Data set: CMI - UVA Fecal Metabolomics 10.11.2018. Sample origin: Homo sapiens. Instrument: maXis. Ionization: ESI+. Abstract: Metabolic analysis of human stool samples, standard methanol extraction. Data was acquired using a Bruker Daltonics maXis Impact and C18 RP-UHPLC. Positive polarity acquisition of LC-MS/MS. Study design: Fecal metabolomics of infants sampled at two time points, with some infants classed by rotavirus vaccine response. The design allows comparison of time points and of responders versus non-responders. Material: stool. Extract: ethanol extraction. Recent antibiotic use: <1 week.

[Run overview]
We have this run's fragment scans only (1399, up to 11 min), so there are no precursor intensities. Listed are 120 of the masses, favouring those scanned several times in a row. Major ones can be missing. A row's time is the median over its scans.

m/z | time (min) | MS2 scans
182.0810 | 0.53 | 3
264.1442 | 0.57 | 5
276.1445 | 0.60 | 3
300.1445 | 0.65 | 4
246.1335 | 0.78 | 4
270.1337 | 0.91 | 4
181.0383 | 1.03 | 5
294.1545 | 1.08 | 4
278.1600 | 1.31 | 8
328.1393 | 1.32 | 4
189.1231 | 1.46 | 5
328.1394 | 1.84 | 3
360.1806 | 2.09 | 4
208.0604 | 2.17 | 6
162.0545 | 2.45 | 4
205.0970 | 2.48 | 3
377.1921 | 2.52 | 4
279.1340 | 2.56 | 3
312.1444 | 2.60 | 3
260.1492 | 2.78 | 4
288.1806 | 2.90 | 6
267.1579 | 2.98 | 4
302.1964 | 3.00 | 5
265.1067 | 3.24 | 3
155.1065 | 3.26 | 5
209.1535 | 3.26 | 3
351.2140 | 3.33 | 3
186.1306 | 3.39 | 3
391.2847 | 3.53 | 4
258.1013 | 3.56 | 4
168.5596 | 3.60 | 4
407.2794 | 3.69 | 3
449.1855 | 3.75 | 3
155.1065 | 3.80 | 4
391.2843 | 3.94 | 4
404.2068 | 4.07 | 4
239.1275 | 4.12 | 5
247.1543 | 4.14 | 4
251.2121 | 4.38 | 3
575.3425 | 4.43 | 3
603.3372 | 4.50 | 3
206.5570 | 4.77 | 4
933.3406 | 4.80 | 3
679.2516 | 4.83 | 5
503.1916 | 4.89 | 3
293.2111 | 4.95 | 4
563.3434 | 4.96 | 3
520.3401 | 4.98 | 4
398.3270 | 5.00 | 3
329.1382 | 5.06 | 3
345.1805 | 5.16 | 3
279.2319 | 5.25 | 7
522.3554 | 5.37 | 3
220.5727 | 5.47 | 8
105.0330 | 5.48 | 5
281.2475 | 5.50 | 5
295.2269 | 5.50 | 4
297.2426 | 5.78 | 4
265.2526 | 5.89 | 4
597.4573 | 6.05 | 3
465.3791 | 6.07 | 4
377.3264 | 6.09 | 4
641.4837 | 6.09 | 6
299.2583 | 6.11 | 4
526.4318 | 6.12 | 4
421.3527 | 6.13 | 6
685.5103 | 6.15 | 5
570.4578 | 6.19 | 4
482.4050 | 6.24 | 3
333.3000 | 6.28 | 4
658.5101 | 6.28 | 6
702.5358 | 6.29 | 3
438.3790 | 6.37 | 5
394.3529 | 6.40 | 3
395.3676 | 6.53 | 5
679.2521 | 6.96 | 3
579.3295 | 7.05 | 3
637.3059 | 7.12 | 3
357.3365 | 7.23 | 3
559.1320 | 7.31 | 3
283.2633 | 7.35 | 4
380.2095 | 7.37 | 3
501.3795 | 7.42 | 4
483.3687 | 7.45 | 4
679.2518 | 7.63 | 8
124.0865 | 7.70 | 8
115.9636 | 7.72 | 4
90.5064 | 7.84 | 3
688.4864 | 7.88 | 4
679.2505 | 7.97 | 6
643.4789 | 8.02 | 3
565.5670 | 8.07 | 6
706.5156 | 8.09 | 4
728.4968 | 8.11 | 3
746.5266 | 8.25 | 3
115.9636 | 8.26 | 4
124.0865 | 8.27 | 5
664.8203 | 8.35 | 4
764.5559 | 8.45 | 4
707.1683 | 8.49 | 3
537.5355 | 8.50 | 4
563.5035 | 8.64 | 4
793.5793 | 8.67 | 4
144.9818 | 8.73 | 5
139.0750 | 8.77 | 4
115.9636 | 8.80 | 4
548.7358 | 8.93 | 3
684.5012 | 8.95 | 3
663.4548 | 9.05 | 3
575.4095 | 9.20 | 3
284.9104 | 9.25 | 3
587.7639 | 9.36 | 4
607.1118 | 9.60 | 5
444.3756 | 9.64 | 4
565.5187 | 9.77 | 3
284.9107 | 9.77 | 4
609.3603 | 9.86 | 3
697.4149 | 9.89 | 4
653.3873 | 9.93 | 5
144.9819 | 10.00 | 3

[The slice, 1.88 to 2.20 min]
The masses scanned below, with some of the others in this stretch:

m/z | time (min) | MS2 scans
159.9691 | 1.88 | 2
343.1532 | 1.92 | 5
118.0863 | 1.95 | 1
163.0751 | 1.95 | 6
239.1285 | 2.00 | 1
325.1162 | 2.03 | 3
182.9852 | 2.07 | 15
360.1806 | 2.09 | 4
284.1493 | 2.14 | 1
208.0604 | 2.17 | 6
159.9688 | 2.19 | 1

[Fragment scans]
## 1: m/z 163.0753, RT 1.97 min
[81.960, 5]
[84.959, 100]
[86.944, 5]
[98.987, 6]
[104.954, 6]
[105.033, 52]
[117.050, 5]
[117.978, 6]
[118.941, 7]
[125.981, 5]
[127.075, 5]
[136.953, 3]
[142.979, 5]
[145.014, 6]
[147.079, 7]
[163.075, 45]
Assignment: Ion C10H11O2+, likely [M+H]+ of C10H10O2; structure open. Some main peaks are unassigned, so the spectrum may be mixed.

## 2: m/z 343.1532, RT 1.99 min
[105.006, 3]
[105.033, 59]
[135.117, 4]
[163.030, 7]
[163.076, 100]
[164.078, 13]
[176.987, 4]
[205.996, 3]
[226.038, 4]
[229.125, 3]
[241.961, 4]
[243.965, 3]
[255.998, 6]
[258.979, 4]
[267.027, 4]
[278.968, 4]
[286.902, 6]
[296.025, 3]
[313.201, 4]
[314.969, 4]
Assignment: Composition C20H23O5+; not identified further. A better scan would help confirm this.

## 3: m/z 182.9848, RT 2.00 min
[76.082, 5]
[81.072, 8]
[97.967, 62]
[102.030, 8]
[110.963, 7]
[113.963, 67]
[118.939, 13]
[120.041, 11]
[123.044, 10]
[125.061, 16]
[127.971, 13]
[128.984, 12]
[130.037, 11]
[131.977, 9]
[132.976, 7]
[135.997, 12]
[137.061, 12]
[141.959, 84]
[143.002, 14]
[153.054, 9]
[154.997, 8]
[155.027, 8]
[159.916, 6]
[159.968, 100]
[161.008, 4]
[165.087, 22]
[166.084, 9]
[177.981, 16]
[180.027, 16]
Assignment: Likely inorganic or metal-containing ion. A better scan would help confirm this.

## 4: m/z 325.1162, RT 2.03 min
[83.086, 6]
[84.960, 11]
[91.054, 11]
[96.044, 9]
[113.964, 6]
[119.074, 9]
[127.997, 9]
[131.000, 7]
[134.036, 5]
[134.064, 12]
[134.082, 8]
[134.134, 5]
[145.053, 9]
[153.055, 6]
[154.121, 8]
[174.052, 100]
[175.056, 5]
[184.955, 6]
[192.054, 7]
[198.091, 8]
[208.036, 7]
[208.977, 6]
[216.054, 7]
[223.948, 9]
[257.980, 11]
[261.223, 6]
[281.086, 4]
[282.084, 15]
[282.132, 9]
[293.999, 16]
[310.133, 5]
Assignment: Fragments with one fitting formula: 153.055 C8H9O3+, 96.044 C5H6NO+, 91.054 C7H7+.

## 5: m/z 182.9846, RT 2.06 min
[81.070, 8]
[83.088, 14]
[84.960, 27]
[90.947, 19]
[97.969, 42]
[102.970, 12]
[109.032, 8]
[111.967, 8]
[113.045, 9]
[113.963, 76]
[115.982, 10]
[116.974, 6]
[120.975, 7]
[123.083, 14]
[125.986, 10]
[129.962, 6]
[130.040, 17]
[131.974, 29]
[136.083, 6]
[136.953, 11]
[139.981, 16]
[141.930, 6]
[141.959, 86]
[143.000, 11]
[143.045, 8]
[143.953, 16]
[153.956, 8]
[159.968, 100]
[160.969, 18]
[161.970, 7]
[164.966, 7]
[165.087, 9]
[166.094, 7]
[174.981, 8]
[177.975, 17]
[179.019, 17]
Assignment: Likely inorganic or metal-containing ion.

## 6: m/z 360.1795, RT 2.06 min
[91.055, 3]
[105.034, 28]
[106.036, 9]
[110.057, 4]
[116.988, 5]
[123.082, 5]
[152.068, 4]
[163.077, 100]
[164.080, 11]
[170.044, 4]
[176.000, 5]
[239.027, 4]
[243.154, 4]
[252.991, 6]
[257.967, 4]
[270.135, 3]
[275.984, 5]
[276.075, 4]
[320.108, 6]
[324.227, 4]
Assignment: Composition C20H26NO5+; not identified further. A better scan would help confirm this. Some main peaks are unassigned, so the spectrum may be mixed.

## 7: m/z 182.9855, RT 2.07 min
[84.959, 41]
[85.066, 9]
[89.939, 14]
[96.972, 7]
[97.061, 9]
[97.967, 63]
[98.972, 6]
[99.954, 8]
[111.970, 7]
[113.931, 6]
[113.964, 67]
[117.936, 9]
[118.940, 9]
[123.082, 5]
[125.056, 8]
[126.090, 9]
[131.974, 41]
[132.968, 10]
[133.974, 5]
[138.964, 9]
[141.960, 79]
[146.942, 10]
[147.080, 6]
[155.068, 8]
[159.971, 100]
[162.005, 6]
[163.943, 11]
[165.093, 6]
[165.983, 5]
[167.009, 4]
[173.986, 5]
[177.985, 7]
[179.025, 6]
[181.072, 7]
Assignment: Likely inorganic or metal-containing ion.

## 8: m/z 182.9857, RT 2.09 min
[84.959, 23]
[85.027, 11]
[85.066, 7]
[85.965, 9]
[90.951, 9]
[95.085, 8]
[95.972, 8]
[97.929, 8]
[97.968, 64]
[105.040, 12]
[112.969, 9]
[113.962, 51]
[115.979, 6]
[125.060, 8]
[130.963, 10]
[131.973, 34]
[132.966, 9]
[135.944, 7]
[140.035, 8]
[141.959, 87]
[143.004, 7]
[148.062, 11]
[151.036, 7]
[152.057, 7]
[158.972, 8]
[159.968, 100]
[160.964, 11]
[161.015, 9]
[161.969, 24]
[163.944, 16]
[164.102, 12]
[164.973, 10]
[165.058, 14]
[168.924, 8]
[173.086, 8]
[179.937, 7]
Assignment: Likely inorganic or metal-containing ion.

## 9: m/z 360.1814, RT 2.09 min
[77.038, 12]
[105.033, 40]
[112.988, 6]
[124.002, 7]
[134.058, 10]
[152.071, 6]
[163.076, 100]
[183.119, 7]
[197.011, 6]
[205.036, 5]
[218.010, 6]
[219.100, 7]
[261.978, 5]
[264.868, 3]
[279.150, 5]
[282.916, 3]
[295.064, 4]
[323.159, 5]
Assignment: Composition C20H26NO5+; not identified further. A better scan would help confirm this.
Annotated peaks: 219.100: C13H15O3+; 163.076: C10H11O2+; 105.033: C7H5O+; 77.038: C6H5+

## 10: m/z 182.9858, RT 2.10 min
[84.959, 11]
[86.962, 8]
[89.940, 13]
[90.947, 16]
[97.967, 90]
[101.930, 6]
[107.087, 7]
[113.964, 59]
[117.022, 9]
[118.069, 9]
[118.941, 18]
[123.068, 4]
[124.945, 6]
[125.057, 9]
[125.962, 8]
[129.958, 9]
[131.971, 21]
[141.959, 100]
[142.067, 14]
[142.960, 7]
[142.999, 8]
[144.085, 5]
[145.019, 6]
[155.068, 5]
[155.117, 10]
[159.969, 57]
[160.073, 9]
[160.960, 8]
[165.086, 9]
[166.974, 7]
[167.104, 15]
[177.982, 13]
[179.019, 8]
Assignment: Likely inorganic or metal-containing ion.

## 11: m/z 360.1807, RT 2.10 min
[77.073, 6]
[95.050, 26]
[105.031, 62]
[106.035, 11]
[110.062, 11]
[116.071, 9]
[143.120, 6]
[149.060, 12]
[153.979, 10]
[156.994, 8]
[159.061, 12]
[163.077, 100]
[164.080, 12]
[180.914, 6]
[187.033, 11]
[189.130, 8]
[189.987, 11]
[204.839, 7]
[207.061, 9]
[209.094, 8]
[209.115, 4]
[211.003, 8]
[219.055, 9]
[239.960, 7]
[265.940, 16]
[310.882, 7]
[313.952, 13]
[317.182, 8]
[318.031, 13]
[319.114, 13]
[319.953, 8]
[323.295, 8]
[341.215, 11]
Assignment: Composition C20H26NO5+; not identified further. Some main peaks are unassigned, so the spectrum may be mixed.

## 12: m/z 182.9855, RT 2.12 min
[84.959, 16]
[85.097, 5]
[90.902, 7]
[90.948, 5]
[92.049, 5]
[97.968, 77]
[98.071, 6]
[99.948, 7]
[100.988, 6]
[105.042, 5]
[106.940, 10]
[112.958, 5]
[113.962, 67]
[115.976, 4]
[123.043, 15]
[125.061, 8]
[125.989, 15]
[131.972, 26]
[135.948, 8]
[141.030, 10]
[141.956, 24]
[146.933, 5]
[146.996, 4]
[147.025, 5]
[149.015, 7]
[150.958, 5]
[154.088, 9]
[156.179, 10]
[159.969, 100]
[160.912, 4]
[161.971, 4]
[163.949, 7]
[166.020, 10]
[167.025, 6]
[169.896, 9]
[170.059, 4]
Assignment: Likely inorganic or metal-containing ion.

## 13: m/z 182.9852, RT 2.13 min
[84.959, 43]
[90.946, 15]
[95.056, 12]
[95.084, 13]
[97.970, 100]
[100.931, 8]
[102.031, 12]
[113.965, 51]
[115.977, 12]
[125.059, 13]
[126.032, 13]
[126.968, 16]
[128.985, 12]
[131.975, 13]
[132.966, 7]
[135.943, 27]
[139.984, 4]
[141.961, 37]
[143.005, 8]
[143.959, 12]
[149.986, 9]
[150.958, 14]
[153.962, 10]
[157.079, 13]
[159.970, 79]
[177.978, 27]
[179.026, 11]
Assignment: Likely inorganic or metal-containing ion.

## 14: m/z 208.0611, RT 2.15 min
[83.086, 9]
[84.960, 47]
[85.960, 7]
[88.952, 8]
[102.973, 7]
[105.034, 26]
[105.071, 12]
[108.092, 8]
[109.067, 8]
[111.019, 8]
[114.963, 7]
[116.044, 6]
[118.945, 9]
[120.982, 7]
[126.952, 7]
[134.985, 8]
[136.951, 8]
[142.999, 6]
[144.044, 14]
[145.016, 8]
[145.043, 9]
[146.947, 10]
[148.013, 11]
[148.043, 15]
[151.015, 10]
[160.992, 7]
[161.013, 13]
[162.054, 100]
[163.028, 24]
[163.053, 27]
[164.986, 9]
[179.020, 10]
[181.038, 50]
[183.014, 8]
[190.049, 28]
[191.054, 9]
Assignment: Composition C10H10NO4+; not identified further. A better scan would help confirm this.

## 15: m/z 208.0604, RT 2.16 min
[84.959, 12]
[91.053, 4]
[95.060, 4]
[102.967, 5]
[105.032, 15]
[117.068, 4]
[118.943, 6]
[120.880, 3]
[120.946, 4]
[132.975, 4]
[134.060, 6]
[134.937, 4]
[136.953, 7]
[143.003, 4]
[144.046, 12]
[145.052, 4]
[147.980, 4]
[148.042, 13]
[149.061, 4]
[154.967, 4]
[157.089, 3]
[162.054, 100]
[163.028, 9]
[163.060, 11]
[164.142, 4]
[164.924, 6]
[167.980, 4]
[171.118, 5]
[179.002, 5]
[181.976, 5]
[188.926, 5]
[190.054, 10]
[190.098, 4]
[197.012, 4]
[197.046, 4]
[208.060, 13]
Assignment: Ion C10H10NO4+, likely [M+H]+ of C10H9NO4; structure open.
Annotated peaks: 208.060: precursor; 162.054: C9H8NO2+ loss of CH2O2; 134.060: C8H8NO+ loss of C2H2O3

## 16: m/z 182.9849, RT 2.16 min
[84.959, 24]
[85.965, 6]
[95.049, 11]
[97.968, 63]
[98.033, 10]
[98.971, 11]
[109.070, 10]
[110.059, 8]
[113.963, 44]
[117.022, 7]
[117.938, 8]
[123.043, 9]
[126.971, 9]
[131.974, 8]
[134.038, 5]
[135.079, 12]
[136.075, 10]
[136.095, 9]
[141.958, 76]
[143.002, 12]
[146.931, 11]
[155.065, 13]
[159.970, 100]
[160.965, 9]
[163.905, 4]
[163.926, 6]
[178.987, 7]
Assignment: Likely inorganic or metal-containing ion.

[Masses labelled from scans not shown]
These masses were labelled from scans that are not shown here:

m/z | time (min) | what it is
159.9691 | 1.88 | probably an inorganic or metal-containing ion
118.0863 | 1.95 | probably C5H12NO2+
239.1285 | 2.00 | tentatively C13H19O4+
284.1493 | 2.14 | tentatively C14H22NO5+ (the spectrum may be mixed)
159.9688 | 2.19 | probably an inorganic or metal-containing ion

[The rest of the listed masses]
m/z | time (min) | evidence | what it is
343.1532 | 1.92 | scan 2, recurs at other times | probably C20H23O5+ (perhaps background, or a peak's tail)
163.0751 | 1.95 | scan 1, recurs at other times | probably C10H10O2 [M+H]+ (the spectrum may be mixed) (perhaps background, or a peak's tail)
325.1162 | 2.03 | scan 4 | unknown
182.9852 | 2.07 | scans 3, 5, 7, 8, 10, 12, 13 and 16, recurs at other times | probably an inorganic or metal-containing ion (perhaps background, or a peak's tail)
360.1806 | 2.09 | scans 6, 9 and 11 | probably C20H26NO5+ (the spectrum may be mixed)
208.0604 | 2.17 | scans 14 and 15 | probably C10H9NO4 [M+H]+